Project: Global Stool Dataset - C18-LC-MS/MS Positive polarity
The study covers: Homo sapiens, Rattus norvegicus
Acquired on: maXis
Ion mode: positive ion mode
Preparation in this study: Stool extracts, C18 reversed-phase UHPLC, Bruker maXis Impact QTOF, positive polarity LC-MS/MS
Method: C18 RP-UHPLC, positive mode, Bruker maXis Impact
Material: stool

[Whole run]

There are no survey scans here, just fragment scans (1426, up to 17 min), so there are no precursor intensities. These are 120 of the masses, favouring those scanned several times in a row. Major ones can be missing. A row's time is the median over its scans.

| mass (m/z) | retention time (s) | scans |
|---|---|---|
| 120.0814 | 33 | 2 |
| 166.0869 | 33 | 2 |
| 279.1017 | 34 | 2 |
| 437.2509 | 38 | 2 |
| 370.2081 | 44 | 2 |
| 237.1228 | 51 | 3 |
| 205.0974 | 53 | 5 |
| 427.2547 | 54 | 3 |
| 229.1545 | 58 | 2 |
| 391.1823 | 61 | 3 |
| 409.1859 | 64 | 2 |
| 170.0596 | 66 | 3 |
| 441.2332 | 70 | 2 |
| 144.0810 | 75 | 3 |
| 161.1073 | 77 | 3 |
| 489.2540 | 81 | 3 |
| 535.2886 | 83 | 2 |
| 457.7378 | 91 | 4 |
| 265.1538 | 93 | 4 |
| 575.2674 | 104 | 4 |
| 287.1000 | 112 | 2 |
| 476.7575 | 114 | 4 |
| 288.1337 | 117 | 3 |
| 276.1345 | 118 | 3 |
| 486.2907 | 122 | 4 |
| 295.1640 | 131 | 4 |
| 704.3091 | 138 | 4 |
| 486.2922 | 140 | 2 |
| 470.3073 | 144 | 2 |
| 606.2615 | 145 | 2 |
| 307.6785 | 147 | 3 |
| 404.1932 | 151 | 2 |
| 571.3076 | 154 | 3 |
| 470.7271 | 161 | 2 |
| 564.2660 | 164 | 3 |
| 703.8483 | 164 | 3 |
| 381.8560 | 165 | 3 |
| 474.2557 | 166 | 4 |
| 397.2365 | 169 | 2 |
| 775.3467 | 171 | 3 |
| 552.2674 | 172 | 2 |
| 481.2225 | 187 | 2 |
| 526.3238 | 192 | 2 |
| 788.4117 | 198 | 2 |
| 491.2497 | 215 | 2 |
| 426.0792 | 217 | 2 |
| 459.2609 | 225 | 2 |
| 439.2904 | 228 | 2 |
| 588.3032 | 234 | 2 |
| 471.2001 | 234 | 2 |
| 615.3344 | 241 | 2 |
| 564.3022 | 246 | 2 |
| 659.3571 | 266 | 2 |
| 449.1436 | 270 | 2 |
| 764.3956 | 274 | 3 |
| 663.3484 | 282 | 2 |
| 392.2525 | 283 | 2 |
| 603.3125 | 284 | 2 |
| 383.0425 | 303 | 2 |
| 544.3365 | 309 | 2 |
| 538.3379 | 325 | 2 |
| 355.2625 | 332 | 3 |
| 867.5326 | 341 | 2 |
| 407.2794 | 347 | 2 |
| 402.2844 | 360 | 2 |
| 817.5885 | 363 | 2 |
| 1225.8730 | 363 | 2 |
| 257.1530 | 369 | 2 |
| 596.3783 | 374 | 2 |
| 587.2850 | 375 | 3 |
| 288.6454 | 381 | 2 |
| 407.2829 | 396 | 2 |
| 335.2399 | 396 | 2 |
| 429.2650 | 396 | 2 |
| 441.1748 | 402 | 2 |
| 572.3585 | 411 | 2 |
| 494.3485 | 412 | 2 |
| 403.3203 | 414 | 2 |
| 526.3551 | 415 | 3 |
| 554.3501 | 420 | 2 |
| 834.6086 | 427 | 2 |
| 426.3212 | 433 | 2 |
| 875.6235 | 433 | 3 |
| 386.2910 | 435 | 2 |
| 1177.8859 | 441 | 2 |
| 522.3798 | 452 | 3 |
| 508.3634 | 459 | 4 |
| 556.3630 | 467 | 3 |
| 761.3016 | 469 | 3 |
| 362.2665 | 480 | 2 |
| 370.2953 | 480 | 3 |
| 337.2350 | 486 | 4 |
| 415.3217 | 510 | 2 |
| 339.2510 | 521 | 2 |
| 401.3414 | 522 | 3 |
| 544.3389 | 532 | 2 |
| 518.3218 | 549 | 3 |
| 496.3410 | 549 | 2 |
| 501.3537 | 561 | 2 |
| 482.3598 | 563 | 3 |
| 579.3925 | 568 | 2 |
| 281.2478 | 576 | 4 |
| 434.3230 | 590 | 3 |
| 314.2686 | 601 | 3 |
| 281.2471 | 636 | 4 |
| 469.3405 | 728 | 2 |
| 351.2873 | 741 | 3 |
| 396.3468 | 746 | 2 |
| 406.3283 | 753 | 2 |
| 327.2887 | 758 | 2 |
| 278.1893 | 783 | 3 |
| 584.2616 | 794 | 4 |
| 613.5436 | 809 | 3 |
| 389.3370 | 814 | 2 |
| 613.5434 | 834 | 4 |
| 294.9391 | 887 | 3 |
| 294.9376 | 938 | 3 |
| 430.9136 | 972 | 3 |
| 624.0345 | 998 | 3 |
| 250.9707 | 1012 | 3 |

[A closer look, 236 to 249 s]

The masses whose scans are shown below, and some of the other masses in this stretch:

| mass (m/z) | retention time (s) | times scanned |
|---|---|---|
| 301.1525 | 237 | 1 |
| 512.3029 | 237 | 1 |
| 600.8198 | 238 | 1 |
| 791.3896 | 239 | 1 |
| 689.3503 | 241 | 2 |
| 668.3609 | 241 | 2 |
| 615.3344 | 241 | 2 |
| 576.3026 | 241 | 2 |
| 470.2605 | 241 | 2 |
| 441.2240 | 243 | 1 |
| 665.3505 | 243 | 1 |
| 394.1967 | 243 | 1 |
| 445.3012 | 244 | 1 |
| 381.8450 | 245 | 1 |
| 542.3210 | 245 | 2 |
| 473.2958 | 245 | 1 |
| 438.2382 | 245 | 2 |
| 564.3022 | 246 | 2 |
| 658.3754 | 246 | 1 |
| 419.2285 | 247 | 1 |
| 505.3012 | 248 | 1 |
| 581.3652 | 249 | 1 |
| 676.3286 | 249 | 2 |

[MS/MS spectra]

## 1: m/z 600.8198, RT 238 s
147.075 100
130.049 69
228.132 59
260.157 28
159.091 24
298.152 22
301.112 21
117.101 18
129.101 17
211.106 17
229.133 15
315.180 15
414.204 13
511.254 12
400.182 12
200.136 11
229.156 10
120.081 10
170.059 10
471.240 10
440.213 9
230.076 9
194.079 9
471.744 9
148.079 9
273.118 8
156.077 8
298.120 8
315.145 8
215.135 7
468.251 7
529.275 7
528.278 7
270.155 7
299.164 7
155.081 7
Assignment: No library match. No formula scored well. Small ions: 159.091 C10H11N2+, 147.075 C5H11N2O3+, 130.049 C5H8NO3+, 120.081 C8H10N+, 117.101 C5H13N2O+.

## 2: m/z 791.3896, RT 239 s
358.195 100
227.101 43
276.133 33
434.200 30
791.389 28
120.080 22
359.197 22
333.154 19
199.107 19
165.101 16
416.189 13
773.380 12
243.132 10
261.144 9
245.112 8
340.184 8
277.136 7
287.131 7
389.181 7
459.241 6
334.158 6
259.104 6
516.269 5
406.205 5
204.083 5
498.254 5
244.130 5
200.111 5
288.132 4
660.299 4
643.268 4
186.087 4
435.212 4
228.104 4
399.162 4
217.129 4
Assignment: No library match. No formula scored well. Neutral losses: H2O to 773.380. Small ions: 120.080 C8H10N+.

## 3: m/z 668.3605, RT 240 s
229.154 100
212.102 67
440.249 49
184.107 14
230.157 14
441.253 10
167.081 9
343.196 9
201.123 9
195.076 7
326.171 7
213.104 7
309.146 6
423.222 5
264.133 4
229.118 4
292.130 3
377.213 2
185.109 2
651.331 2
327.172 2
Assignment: Likely formula C30H49N7O10 ([M+H]+, ion C30H50N7O10+). Confidence 1.00.
Annotated peaks:
  167.081 = C8H11N2O2+
  184.107 = C8H14N3O2+
  195.076 = C9H11N2O3+
  201.123 = C9H17N2O3+
  212.102 = C9H14N3O3+
  229.154 = C11H21N2O3+
  264.133 = C13H18N3O3+

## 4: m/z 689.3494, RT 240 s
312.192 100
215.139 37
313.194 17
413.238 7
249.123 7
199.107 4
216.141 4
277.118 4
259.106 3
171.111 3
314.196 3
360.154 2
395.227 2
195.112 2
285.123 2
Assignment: Likely formula C33H48N6O10 ([M+H]+, ion C33H49N6O10+). Confidence 0.97. Likely class: Polypeptides.
Structure candidates for C33H48N6O10 [M+H]+, most likely first:
  CC(C)C(NC(=O)C1CCCN1C(=O)C1CCCN1C(=O)C(NC(=O)C(Cc1ccccc1)NC(=O)C(N)CCC(=O)O)C(C)O)C(=O)O (in silico): 0.21
  not listed: 0.79
Annotated peaks:
  215.139 = C10H19N2O3+
  249.123 = C13H17N2O3+
  312.192 = C15H26N3O4+

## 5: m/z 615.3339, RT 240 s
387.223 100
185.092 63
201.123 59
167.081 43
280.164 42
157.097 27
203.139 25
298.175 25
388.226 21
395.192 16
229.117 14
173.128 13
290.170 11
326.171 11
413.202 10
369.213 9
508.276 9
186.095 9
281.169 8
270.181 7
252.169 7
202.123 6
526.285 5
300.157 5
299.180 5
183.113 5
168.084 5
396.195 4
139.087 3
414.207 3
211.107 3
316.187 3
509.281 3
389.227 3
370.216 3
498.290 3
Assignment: Likely formula C27H46N6O10 ([M+H]+, ion C27H47N6O10+). Confidence 0.98.
Annotated peaks:
  157.097 = C7H13N2O2+
  167.081 = C8H11N2O2+
  173.128 = C8H17N2O2+
  183.113 = C9H15N2O2+
  185.092 = C8H13N2O3+
  201.123 = C9H17N2O3+
  202.123 = C13H16NO+
  203.139 = C9H19N2O3+
  229.117 = C10H17N2O4+
  252.169 = C13H22N3O2+
  270.181 = C13H24N3O3+
  280.164 = C14H22N3O3+
  290.170 = C12H24N3O5+
  298.175 = C14H24N3O4+
  326.171 = C15H24N3O5+
  413.202 = C18H29N4O7+
  508.276 = C24H38N5O7+
  526.285 = C24H40N5O8+ (loss of C3H7NO2)

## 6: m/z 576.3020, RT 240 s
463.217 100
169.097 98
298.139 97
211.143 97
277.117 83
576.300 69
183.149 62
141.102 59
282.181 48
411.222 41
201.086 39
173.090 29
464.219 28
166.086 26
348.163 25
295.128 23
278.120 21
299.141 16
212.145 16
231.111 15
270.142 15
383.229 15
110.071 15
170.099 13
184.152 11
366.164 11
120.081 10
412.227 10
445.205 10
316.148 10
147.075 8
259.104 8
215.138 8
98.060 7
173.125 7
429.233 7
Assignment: Likely formula C28H41N5O8 ([M+H]+, ion C28H42N5O8+). Confidence 0.98.
Structure candidates for C28H41N5O8 [M+H]+, most likely first:
  CCC(C)C(N)C(=O)N1CCCC1C(=O)NC(C)C(=O)NC(CCC(=O)O)C(=O)NC(Cc1ccccc1)C(=O)O (in silico): 0.10
  not listed: 0.90
Annotated peaks:
  98.060 = C5H8NO+
  110.071 = C5H8N3+
  120.081 = C8H10N+
  141.102 = C7H13N2O+
  166.086 = C9H12NO2+
  169.097 = C8H13N2O2+
  183.149 = C10H19N2O+
  201.086 = C8H13N2O4+
  211.143 = C11H19N2O2+
  215.138 = C10H19N2O3+
  259.104 = C9H15N4O5+
  277.117 = C14H17N2O4+
  282.181 = C14H24N3O3+
  295.128 = C14H19N2O5+
  298.139 = C13H20N3O5+
  411.222 = C19H31N4O6+
  429.233 = C19H33N4O7+
  445.205 = C22H29N4O6+
  463.217 = C22H31N4O7+
  576.300 = precursor

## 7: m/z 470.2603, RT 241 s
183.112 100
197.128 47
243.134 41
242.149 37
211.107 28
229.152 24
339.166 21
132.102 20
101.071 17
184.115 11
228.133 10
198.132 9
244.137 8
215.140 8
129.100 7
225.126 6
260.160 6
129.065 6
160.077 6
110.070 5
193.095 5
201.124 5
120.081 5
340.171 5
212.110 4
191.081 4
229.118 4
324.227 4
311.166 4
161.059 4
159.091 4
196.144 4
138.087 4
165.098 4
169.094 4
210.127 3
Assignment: Likely formula C21H35N5O7 ([M+H]+, ion C21H36N5O7+). Confidence 0.86.
Structure candidates for C21H35N5O7 [M+H]+, most likely first:
  CC(C)CC(NC(=O)C(CCC(N)=O)NC(=O)C(NC(=O)C1CCC(=O)N1)C(C)C)C(=O)O (in silico): 0.08
  CCC(C)C(NC(=O)C(CCC(N)=O)NC(=O)C(NC(=O)C1CCC(=O)N1)C(C)C)C(=O)O (in silico): 0.07
  not listed: 0.85
Annotated peaks:
  101.071 = C4H9N2O+
  110.070 = C5H8N3+
  120.081 = C8H10N+
  129.065 = C5H9N2O2+
  132.102 = C6H14NO2+
  160.077 = C10H10NO+
  183.112 = C9H15N2O2+
  191.081 = C10H11N2O2+
  197.128 = C10H17N2O2+
  201.124 = C9H17N2O3+
  211.107 = C10H15N2O3+
  215.140 = C10H19N2O3+
  225.126 = C16H17O+
  228.133 = C10H18N3O3+
  229.118 = C10H17N2O4+
  242.149 = C11H20N3O3+
  243.134 = C11H19N2O4+
  260.160 = C11H22N3O4+
  339.166 = C15H23N4O5+

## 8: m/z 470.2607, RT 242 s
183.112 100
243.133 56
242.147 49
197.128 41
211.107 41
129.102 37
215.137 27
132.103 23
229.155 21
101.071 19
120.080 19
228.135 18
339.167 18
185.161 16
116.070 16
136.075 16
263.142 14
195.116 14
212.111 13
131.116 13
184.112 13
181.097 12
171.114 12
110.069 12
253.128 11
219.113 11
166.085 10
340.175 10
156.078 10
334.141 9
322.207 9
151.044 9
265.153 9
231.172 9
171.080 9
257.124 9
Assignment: Likely formula C21H35N5O7 ([M+H]+, ion C21H36N5O7+). Confidence 0.82.
Structure candidates for C21H35N5O7 [M+H]+, most likely first:
  CC(C)CC(NC(=O)C(CCC(N)=O)NC(=O)C(NC(=O)C1CCC(=O)N1)C(C)C)C(=O)O (in silico): 0.08
  CCC(C)C(NC(=O)C(CCC(N)=O)NC(=O)C(NC(=O)C1CCC(=O)N1)C(C)C)C(=O)O (in silico): 0.07
  not listed: 0.85
Annotated peaks:
  101.071 = C4H9N2O+
  116.070 = C5H10NO2+
  120.080 = C8H10N+
  129.102 = C6H13N2O+
  136.075 = C8H10NO+
  166.085 = C9H12NO2+
  171.080 = C12H11O+
  181.097 = C9H13N2O2+
  183.112 = C9H15N2O2+
  184.112 = C13H14N+
  195.116 = C15H15+
  197.128 = C10H17N2O2+
  211.107 = C10H15N2O3+
  219.113 = C12H15N2O2+
  229.155 = C11H21N2O3+
  242.147 = C6H20N5O5+
  243.133 = C11H19N2O4+
  257.124 = C10H17N4O4+
  265.153 = C14H21N2O3+
  322.207 = C12H28N5O5+

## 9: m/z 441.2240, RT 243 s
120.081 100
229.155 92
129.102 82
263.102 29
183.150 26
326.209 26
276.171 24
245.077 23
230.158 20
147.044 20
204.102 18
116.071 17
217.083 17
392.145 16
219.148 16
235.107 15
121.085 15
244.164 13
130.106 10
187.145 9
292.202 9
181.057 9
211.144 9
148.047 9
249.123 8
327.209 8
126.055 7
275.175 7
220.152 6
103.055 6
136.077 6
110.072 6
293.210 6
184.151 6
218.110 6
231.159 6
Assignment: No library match. No formula scored well. Small ions: 120.081 C8H10N+, 116.071 C5H10NO2+, 103.055 C8H7+.

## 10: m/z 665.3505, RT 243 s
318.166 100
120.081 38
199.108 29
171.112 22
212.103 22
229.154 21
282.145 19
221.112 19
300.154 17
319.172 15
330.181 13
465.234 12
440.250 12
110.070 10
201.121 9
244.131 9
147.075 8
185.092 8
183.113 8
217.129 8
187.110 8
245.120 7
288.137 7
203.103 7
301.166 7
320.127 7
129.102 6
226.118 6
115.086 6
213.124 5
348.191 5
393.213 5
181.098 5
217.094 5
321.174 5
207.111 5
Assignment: Likely formula C31H48N6O10 ([M+H]+, ion C31H49N6O10+). Confidence 0.89. Likely class: Polypeptides.
Annotated peaks:
  110.070 = C5H8N3+
  115.086 = C5H11N2O+
  120.081 = C8H10N+
  129.102 = C6H13N2O+
  171.112 = C8H15N2O2+
  181.098 = C9H13N2O2+
  183.113 = C9H15N2O2+
  185.092 = C8H13N2O3+
  199.108 = C9H15N2O3+
  212.103 = C9H14N3O3+
  213.124 = C10H17N2O3+
  217.129 = C8H17N4O3+
  221.112 = C8H17N2O5+
  226.118 = C10H16N3O3+
  229.154 = C11H21N2O3+
  282.145 = C13H20N3O4+
  288.137 = C20H18NO+
  300.154 = C13H22N3O5+
  318.166 = C13H24N3O6+
  330.181 = C18H24N3O3+
  348.191 = C18H26N3O4+
  465.234 = C22H33N4O7+

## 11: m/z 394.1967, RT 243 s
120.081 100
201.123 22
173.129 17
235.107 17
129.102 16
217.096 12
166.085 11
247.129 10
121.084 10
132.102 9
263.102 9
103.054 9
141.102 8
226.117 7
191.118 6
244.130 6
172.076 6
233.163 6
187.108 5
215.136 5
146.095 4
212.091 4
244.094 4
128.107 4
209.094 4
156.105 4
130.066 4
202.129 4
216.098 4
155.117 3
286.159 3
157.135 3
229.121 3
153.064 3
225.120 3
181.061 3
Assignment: Likely formula C19H27N3O6 ([M+H]+, ion C19H28N3O6+). Confidence 0.80.
Structure candidates for C19H27N3O6 [M+H]+, most likely first:
  Phe-Asp-Leu, CC(C)CC(NC(=O)C(CC(=O)O)NC(=O)C(N)Cc1ccccc1)C(=O)O: 0.20
  Asp-Leu-Phe, CC(C)CC(NC(=O)C(N)CC(=O)O)C(=O)NC(Cc1ccccc1)C(=O)O: 0.14
  Asp-Phe-Leu, CC(C)CC(NC(=O)C(Cc1ccccc1)NC(=O)C(N)CC(=O)O)C(=O)O: 0.09
  Leu-Asp-Phe, CC(C)CC(N)C(=O)NC(CC(=O)O)C(=O)NC(Cc1ccccc1)C(=O)O: 0.08
  Phe-Asp-Ile, CCC(C)C(NC(=O)C(CC(=O)O)NC(=O)C(N)Cc1ccccc1)C(=O)O: 0.06
  not listed: 0.43
Annotated peaks:
  103.054 = C8H7+
  120.081 = C8H10N+
  128.107 = C7H14NO+
  129.102 = C6H13N2O+
  132.102 = C6H14NO2+
  141.102 = C7H13N2O+
  166.085 = C9H12NO2+
  172.076 = C11H10NO+
  173.129 = C8H17N2O2+
  187.108 = C8H15N2O3+
  191.118 = C11H15N2O+
  201.123 = C9H17N2O3+
  212.091 = C10H14NO4+
  217.096 = C12H13N2O2+
  226.117 = C10H16N3O3+
  233.163 = C14H21N2O+
  235.107 = C12H15N2O3+
  244.130 = C10H18N3O4+
  247.129 = C10H19N2O5+
  263.102 = C13H15N2O4+

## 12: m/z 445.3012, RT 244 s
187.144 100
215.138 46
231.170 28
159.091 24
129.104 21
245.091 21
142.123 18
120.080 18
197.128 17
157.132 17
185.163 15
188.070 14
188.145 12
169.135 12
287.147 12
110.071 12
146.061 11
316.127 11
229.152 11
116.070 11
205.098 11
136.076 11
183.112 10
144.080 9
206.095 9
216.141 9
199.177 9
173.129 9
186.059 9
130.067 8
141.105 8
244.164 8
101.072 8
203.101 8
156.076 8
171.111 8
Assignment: Likely formula C21H40N4O6 ([M+H]+, ion C21H41N4O6+). This scan alone may not settle the call. Confidence 0.76.
Annotated peaks:
  110.071 = C5H8N3+
  116.070 = C5H10NO2+
  120.080 = C8H10N+
  136.076 = C8H10NO+
  142.123 = C8H16NO+
  144.080 = C10H10N+
  156.076 = C6H10N3O2+
  157.132 = C8H17N2O+
  159.091 = C10H11N2+
  171.111 = C8H15N2O2+
  173.129 = C8H17N2O2+
  183.112 = C9H15N2O2+
  187.144 = C9H19N2O2+
  188.070 = C11H10NO2+
  197.128 = C10H17N2O2+
  206.095 = C15H12N+
  215.138 = C10H19N2O3+
  231.170 = C11H23N2O3+
  244.164 = C11H22N3O3+

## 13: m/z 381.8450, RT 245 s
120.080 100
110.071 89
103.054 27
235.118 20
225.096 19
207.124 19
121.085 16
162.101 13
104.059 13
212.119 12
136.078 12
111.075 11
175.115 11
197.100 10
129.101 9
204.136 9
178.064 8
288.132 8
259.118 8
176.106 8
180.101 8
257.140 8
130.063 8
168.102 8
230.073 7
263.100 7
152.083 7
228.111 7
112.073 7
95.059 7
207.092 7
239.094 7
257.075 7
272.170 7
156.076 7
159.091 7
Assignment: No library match. No formula scored well. Small ions: 156.076 C6H10N3O2+, 103.054 C8H7+.

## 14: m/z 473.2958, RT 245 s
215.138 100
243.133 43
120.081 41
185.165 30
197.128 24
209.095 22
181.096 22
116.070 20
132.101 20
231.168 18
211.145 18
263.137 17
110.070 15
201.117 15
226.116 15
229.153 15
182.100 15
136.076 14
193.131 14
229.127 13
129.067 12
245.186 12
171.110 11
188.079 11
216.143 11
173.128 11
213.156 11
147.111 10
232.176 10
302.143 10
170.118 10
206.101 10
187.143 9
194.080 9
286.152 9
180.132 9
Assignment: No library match. No formula scored well. Small ions: 170.118 C9H16NO2+, 120.081 C8H10N+, 116.070 C5H10NO2+.

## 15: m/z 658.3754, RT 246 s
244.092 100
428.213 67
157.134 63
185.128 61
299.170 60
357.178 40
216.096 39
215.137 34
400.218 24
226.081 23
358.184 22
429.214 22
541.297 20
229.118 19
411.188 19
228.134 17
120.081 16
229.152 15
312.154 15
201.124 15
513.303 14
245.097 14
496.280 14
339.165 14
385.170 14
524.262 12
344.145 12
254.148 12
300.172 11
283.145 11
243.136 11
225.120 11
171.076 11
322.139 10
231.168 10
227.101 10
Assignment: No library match. No formula scored well. Small ions: 157.134 C8H17N2O+, 120.081 C8H10N+.

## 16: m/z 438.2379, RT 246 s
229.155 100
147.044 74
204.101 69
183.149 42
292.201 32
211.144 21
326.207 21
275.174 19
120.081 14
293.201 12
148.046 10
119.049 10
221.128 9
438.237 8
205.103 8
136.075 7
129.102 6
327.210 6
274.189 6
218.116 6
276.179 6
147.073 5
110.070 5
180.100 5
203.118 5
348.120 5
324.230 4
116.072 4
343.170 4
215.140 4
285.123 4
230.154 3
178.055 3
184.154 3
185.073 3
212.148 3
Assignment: [M+H]+ of C25H31N3O4, probably Dicoumaroyl Spermidine, O=C(C=Cc1ccc(O)cc1)NCCCCNCCCNC(=O)C=Cc1ccc(O)cc1. This scan alone may not settle the call. Confidence 0.73.
Structure candidates for C25H31N3O4 [M+H]+, most likely first:
  Dicoumaroyl Spermidine, O=C(C=Cc1ccc(O)cc1)NCCCCNCCCNC(=O)C=Cc1ccc(O)cc1: 0.73
  not listed: 0.27
Annotated peaks:
  110.070 = C5H8N3+
  119.049 = C8H7O+ (*C=Cc1ccc(O)cc1)
  120.081 = C8H10N+
  129.102 = C6H13N2O+
  136.075 = C8H10NO+
  147.044 = C9H7O2+ coumaroyl acylium
  183.149 = C10H19N2O+
  203.118 = C12H15N2O+
  204.101 = C12H14NO2+ (*CCCNC(=O)C=Cc1ccc(O)cc1)
  211.144 = C11H19N2O2+
  221.128 = C12H17N2O2+ (*NCCCNC(=O)C=Cc1ccc(O)cc1)
  229.155 = C11H21N2O3+
  274.189 = C16H24N3O+
  275.174 = C16H23N2O2+
  292.201 = C16H26N3O2+
  293.201 = C20H25N2+
  438.237 = precursor

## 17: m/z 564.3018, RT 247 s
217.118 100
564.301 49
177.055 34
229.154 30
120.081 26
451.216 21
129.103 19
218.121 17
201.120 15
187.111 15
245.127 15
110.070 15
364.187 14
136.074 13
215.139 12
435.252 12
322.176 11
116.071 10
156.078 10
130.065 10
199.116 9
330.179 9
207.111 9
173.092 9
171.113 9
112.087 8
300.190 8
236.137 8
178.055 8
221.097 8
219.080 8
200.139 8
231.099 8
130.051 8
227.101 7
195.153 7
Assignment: Likely formula C27H41N5O8 ([M+H]+, ion C27H42N5O8+). Confidence 0.91. Likely class: Polypeptides. This scan alone may not settle the call.
Annotated peaks:
  110.070 = C5H8N3+
  112.087 = C5H10N3+
  116.071 = C5H10NO2+
  120.081 = C8H10N+
  129.103 = C6H13N2O+
  130.065 = C9H8N+
  136.074 = C6H8N4+•
  171.113 = C8H15N2O2+
  173.092 = C7H13N2O3+
  177.055 = C10H9O3+
  187.111 = C13H15O+
  200.139 = C9H18N3O2+
  215.139 = C10H19N2O3+
  217.118 = C9H17N2O4+
  219.080 = C16H11O+
  221.097 = C16H13O+
  229.154 = C11H21N2O3+
  245.127 = C14H17N2O2+
  300.190 = C14H26N3O4+
  322.176 = C16H24N3O4+
  364.187 = C18H26N3O5+
  435.252 = C26H33N3O3+•
  451.216 = C21H31N4O7+
  564.301 = precursor

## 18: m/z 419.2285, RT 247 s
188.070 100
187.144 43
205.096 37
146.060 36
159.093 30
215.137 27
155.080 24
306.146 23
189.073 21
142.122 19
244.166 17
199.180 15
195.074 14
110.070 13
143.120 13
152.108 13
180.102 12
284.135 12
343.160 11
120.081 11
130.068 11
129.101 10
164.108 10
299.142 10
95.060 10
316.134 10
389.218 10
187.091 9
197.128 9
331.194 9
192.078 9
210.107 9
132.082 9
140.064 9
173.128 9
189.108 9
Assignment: Likely formula C21H30N4O5 ([M+H]+, ion C21H31N4O5+). Confidence 0.71.
Structure candidates for C21H30N4O5 [M+H]+, most likely first:
  CCC(C)C(NC(=O)C(N)C(C)O)C(=O)NC(Cc1c[nH]c2ccccc12)C(=O)O: 0.12
  CC(C)CC(NC(=O)C(N)C(C)O)C(=O)NC(Cc1c[nH]c2ccccc12)C(=O)O: 0.11
  not listed: 0.77
Annotated peaks:
  95.060 = C5H7N2+
  110.070 = C5H8N3+
  120.081 = C8H10N+
  142.122 = C8H16NO+
  146.060 = C9H8NO+
  152.108 = C9H14NO+
  159.093 = C10H11N2+
  173.128 = C8H17N2O2+
  180.102 = C10H14NO2+
  187.144 = C9H19N2O2+
  188.070 = C11H10NO2+
  197.128 = C10H17N2O2+
  199.180 = C11H23N2O+
  205.096 = C11H13N2O2+
  210.107 = C6H16N3O5+
  215.137 = C10H19N2O3+
  244.166 = C11H22N3O3+
  284.135 = C13H20N2O5+•
  306.146 = C15H20N3O4+
  389.218 = C20H29N4O4+ (loss of CH2O)

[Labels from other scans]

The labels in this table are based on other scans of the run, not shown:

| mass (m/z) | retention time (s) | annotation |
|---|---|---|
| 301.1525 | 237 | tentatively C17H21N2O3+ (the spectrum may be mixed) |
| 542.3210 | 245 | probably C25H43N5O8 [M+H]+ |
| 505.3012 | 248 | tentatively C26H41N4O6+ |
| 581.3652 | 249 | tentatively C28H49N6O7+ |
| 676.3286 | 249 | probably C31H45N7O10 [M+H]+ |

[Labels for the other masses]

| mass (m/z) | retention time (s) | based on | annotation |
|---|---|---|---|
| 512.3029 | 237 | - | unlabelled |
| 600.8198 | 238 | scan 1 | unlabelled |
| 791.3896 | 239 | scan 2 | unlabelled |
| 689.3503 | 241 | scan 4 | probably C33H48N6O10 [M+H]+ |
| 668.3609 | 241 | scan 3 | probably C30H49N7O10 [M+H]+ |
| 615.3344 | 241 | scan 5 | probably C27H46N6O10 [M+H]+ |
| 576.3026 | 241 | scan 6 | probably C28H41N5O8 [M+H]+ |
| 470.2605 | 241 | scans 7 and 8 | probably C21H35N5O7 [M+H]+ |
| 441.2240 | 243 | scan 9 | unlabelled |
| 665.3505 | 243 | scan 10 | probably C31H48N6O10 [M+H]+ |
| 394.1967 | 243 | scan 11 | probably C19H27N3O6 [M+H]+ |
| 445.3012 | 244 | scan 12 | probably C21H40N4O6 [M+H]+ |
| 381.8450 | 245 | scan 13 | unlabelled |
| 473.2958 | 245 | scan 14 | unlabelled |
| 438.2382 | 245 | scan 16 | likely Dicoumaroyl Spermidine, C25H31N3O4 [M+H]+ |
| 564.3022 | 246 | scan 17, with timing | probably C27H41N5O8 [M+H]+, though it may just be [M+Na]+ of the molecule that gives 542.3210 (C25H43N5O8) |
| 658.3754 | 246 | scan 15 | unlabelled |
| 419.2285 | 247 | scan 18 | probably C21H30N4O5 [M+H]+ |